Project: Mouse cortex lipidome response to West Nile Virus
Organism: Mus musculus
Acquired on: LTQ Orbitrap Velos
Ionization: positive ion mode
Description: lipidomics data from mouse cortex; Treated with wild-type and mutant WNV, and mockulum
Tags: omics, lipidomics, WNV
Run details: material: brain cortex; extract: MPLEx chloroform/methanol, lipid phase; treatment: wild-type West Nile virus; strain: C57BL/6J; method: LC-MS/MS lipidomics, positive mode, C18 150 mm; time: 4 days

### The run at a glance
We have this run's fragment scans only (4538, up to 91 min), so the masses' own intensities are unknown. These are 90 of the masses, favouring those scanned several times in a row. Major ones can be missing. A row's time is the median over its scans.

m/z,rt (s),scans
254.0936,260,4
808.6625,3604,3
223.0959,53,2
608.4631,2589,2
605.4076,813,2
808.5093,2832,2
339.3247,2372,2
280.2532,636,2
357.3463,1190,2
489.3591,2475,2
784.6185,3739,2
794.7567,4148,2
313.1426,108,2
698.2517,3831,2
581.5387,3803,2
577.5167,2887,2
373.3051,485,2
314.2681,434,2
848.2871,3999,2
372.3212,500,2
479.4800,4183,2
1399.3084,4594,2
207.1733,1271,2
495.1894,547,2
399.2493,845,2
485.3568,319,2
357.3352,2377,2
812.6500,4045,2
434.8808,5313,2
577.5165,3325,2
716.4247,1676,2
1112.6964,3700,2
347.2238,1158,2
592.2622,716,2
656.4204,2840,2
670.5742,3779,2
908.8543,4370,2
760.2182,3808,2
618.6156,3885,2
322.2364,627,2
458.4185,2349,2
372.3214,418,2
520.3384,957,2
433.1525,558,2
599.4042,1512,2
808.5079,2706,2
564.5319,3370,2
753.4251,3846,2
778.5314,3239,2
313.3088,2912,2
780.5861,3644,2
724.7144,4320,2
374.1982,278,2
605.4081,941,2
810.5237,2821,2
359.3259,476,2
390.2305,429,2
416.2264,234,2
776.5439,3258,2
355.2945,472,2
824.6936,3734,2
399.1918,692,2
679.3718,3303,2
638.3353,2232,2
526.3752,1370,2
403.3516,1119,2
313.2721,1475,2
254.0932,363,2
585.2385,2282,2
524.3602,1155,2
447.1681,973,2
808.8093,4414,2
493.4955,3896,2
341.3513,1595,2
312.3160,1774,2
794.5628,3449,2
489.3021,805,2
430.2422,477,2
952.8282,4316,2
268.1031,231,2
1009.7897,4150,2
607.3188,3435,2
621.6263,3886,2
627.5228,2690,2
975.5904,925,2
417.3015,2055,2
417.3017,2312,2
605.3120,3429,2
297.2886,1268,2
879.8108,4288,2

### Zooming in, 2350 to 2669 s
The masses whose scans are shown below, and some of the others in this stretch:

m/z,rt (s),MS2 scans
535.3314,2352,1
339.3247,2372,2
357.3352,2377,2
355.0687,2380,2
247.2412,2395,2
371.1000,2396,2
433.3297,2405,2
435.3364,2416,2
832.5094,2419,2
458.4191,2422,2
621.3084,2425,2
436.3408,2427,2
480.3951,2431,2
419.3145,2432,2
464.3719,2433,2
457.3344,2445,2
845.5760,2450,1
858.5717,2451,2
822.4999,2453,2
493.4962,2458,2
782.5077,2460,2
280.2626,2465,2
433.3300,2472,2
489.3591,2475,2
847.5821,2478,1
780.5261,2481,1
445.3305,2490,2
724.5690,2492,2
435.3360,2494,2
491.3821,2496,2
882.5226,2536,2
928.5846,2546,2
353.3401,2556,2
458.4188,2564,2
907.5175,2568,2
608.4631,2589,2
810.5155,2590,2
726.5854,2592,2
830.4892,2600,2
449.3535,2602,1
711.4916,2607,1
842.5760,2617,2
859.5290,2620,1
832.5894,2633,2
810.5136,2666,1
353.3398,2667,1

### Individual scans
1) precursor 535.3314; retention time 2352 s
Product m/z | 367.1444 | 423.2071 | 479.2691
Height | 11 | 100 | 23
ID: Losses from the precursor: C4H8 to 479.2691. Candidate ion formulas, none certain: C34H48O3P+ 0.84; C36H43N2O2+ 0.08. If right, neutral C34H47O3P, [M+H]+. If C34H48O3P+: peaks explained: 479.2691 C30H40O3P+, 423.2071 C26H32O3P+, 367.1444 C22H24O3P+. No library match.

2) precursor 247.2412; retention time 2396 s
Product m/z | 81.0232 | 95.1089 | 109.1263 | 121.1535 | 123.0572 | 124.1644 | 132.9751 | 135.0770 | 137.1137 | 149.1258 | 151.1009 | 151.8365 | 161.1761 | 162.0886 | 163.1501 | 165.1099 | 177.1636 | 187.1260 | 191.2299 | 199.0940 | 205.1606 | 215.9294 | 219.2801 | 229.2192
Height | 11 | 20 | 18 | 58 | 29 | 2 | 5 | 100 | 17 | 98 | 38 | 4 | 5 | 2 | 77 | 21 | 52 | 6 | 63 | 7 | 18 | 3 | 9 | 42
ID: Ion formula C18H31+; adduct and structure open. A better scan would help confirm this. Much of the strong signal is not assigned to this ion.

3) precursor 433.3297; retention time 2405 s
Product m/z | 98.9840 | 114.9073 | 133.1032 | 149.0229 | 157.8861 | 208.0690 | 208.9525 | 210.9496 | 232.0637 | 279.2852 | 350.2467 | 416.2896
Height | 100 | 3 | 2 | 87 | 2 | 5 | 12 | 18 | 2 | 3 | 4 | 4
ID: Tentative composition C27H45O4+. Much of the strong signal is not assigned to this ion.

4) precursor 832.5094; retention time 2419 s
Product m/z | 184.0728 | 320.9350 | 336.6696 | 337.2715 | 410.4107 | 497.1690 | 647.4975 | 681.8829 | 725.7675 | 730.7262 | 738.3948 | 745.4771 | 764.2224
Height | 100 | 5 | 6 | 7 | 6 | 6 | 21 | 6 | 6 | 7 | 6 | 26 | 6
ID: Likely formula C46H74NO10P ([M+H]+, ion C46H75NO10P+). (p = 0.89).
Peak assignments: 745.4771: C43H70O8P+ (loss of C3H5NO2); 184.0728: C5H15NO4P+

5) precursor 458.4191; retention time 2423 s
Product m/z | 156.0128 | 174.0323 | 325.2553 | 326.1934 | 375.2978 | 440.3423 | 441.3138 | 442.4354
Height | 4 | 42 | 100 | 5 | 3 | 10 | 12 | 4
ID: Ion formula C27H56NO4+; adduct and structure open. A better scan would help confirm this.

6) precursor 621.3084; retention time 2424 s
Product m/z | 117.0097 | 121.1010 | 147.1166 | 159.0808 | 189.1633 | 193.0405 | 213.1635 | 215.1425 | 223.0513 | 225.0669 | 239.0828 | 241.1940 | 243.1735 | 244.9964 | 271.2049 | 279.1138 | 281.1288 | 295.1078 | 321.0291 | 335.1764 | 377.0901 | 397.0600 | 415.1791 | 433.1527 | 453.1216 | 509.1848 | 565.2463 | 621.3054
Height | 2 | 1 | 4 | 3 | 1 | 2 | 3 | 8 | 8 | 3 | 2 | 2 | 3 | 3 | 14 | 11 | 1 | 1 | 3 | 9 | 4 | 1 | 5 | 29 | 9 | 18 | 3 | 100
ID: Losses from the precursor: C4H8 to 565.2463. Low-mass fragments fit 147.1166 C11H15+. No confident formula. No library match.

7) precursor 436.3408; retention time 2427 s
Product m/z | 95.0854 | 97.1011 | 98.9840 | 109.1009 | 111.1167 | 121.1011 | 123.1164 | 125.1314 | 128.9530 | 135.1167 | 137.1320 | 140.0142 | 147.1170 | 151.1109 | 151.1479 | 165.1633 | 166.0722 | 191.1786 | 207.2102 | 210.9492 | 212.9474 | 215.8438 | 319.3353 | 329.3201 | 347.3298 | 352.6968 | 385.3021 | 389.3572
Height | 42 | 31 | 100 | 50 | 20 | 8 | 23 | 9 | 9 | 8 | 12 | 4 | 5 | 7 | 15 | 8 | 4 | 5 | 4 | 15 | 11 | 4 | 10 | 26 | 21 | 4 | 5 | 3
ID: Tentative composition C26H46NO4+. A better scan would help confirm this. (p = 0.68).
Candidates for C26H42O4 [M+NH4]+, with the chance of each: 0.21 Maxacalcitol, C=C1C(=CC=C2CCCC3(C)C2CCC3C(C)OCCC(C)(C)O)CC(O)CC1O; 0.79 not listed
Peak assignments: 347.3298: C24H43O+ (loss of C2H3NO3); 329.3201: C24H41+; 319.3353: C23H43+; 191.1786: C14H23+; 165.1633: C12H21+; 151.1479: C11H19+; 151.1109: C10H15O+; 147.1170: C11H15+; 137.1320: C10H17+; 135.1167: C10H15+; 125.1314: C9H17+; 123.1164: C9H15+; 121.1011: C9H13+; 111.1167: C8H15+; 109.1009: C8H13+; 97.1011: C7H13+; 95.0854: C7H11+

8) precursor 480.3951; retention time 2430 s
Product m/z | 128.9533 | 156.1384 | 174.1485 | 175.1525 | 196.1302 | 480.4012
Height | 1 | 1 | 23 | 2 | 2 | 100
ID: Low-mass fragments fit 174.1485 C9H20NO2+, 156.1384 C9H18NO+. No confident formula. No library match.

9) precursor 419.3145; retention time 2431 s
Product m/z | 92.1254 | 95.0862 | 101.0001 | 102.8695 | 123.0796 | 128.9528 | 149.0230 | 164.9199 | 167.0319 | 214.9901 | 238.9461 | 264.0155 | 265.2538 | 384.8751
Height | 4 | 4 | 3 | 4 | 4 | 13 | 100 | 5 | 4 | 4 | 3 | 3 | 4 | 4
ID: Ion formula C26H43O4+; adduct and structure open. (p = 0.90). Likely class: Benzene and substituted derivatives. A better scan would help confirm this.
Candidates for C26H42O4 [M+H]+, with the chance of each: 0.21 Diisononyl phthalate, CC(C)CCCCCCOC(=O)c1ccccc1C(=O)OCCCCCCC(C)C; 0.04 Octyl decyl phthalate, CCCCCCCCCCOC(=O)c1ccccc1C(=O)OCCCCCCCC; 0.03 2-O-(5-methylhexyl) 1-O-undecyl benzene-1,2-dicarboxylate, CCCCCCCCCCCOC(=O)c1ccccc1C(=O)OCCCCC(C)C; 0.03 Dinonyl phthalate, CCCCCCCCCOC(=O)c1ccccc1C(=O)OCCCCCCCCC; 0.03 1-O-dodecyl 2-O-(4-methylpentyl) benzene-1,2-dicarboxylate, CCCCCCCCCCCCOC(=O)c1ccccc1C(=O)OCCCC(C)C; 0.66 not listed
Peak assignments: 149.0230: C8H5O3+; 95.0862: C7H11+

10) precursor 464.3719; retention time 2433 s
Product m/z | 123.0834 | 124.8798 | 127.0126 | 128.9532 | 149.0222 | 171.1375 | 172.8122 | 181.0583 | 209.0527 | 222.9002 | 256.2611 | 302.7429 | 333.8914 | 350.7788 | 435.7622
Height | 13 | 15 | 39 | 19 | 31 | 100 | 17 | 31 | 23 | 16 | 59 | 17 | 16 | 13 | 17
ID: Ion formula C28H50NO4+; adduct and structure open. A better scan would help confirm this.

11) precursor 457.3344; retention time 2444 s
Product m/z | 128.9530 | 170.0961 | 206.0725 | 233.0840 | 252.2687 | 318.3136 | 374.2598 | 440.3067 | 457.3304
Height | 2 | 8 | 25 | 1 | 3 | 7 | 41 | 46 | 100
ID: Low-mass fragments fit 170.0961 C12H12N+. Candidate ion formulas, none certain: C29H46ClN2+ 0.12. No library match.

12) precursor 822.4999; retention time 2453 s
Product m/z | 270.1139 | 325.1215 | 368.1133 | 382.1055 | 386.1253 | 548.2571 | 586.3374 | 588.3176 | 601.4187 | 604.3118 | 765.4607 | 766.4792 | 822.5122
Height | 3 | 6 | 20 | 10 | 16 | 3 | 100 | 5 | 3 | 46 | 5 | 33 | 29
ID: Likely formula C48H69N3O7 ([M+Na]+, ion C48H69N3NaO7+). A better scan would help confirm this. (p = 0.83).
Candidates for C48H69N3O7 [M+Na]+, with the chance of each: 0.05 CC(C)(C)c1cc(Cn2c(=O)n(Cc3cc(C(C)(C)C)c(O)c(C(C)(C)C)c3)c(=O)n(Cc3cc(C(C)(C)C)c(O)c(C(C)(C)CO)c3)c2=O)cc(C(C)(C)C)c1O (in silico); 0.03 CC(C)(C)c1cc(Cn2c(=O)n(Cc3cc(C(C)(C)C)c(O)c(C(C)(C)C)c3)c(=O)n(C(O)c3cc(C(C)(C)C)c(O)c(C(C)(C)C)c3)c2=O)cc(C(C)(C)C)c1O (in silico); 0.03 CC(C)(C)c1cc(Cn2c(=O)n(Cc3cc(C(C)(C)C)c(O)c(C(C)(C)C)c3)c(=O)n(Cc3cc(C(C)(C)C)c(O)c(C(C)(C)C)c3O)c2=O)cc(C(C)(C)C)c1O (in silico); 0.89 not listed
Peak assignments: 766.4792: C47H64N3O6+; 604.3118: C36H43N3NaO4+; 588.3176: C36H43N3NaO3+; 368.1133: C20H18NO6+; 325.1215: C23H17O2+

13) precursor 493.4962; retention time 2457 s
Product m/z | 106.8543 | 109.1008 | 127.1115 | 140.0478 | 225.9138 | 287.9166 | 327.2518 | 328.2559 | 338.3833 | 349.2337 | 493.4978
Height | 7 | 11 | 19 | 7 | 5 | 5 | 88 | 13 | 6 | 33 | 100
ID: Low-mass fragments fit 127.1115 C8H15O+, 109.1008 C8H13+. No confident formula. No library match.

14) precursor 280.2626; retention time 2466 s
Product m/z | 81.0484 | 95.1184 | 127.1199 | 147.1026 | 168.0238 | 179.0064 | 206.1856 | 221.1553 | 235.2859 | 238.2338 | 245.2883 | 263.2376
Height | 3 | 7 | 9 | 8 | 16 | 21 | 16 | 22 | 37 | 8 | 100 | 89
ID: Tentative composition C18H34NO+. Much of the strong signal is not assigned to this ion.

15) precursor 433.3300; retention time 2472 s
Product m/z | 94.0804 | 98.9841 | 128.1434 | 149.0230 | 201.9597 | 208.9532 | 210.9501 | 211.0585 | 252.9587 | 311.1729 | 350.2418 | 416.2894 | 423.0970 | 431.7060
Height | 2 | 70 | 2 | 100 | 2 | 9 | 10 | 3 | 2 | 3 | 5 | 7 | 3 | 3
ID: Tentative composition C27H45O4+. (p = 0.58).
Candidates for C27H44O4 [M+H]+, with the chance of each: 0.16 2-O-decyl 1-O-nonyl benzene-1,2-dicarboxylate, CCCCCCCCCCOC(=O)c1ccccc1C(=O)OCCCCCCCCC; 0.84 not listed
Peak assignments: 149.0230: C8H5O3+

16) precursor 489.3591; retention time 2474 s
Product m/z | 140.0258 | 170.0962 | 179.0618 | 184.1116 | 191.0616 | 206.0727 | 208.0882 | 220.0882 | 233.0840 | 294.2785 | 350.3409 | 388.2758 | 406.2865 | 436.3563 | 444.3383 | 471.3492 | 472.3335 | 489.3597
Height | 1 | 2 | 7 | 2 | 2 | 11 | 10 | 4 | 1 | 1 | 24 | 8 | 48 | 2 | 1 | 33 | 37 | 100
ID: Losses from the precursor: NH3 to 472.3335, H2O to 471.3492. Candidate ion formulas, none certain: C30H50ClN2O+ 0.27. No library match.

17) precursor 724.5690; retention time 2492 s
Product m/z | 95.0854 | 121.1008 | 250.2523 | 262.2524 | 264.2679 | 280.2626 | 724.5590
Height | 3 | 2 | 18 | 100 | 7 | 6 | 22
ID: A weak lead: HexCer 36:3;O2, C42H77NO8, [M+H]+. (p = 0.62).
Peak assignments: 280.2626: C18H34NO+; 264.2679: C18H34N+; 262.2524: C18H32N+; 250.2523: C17H32N+

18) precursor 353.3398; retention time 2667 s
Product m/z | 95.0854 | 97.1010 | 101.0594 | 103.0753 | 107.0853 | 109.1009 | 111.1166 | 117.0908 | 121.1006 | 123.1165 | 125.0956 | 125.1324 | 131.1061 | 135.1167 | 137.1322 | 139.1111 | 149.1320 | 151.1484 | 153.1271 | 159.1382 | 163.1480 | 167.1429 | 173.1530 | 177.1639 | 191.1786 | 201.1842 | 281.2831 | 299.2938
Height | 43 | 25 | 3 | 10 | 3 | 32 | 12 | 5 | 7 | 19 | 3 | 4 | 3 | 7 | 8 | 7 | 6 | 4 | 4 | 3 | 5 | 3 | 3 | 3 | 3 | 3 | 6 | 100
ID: Tentative composition C23H45O2+. (p = 0.88).
Peak assignments: 299.2938: C19H39O2+ (loss of C4H6); 281.2831: C19H37O+ (loss of C4H8O); 163.1480: C12H19+; 151.1484: C11H19+; 149.1320: C11H17+; 139.1111: C9H15O+; 137.1322: C10H17+; 135.1167: C10H15+; 125.1324: C9H17+; 123.1165: C9H15+; 121.1006: C9H13+; 117.0908: C6H13O2+; 111.1166: C8H15+; 109.1009: C8H13+; 103.0753: C5H11O2+; 97.1010: C7H13+; 95.0854: C7H11+

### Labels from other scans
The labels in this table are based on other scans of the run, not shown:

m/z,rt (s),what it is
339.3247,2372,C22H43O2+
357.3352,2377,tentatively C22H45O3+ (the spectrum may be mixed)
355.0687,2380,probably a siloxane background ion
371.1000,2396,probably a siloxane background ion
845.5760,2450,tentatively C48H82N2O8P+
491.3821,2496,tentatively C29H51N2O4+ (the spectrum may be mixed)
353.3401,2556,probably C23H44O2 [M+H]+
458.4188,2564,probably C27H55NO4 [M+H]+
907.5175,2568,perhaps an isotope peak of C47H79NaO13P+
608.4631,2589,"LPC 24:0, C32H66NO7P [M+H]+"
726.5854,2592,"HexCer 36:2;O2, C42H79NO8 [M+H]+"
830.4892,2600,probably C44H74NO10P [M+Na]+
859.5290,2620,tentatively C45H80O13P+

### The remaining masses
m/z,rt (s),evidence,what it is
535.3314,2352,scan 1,unassigned
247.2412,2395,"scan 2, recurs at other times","probably C18H31+ (the spectrum may be mixed) (perhaps background, or a peak's tail)"
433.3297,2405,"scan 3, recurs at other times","tentatively C27H45O4+ (the spectrum may be mixed) (perhaps background, or a peak's tail)"
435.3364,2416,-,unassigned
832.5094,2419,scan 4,probably C46H74NO10P [M+H]+
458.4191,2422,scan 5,probably C27H56NO4+
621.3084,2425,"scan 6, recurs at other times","unassigned (perhaps background, or a peak's tail)"
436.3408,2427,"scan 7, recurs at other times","tentatively C26H46NO4+ (perhaps background, or a peak's tail)"
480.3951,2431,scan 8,unassigned
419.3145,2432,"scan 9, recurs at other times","probably C26H43O4+ (perhaps background, or a peak's tail)"
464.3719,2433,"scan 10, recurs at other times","probably C28H50NO4+ (perhaps background, or a peak's tail)"
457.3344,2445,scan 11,unassigned
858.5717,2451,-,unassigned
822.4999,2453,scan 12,probably C48H69N3O7 [M+Na]+
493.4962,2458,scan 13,unassigned
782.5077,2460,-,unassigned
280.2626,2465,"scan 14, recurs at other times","tentatively C18H34NO+ (the spectrum may be mixed) (perhaps background, or a peak's tail)"
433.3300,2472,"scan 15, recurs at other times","tentatively C27H45O4+ (perhaps background, or a peak's tail)"
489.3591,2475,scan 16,unassigned
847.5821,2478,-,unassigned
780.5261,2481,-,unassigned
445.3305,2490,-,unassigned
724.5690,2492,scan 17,"tentatively HexCer 36:3;O2, C42H77NO8 [M+H]+"
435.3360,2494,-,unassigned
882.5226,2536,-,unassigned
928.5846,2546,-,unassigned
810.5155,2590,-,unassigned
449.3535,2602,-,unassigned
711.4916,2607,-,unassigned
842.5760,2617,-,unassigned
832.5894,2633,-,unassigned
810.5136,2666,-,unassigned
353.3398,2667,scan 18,tentatively C23H45O2+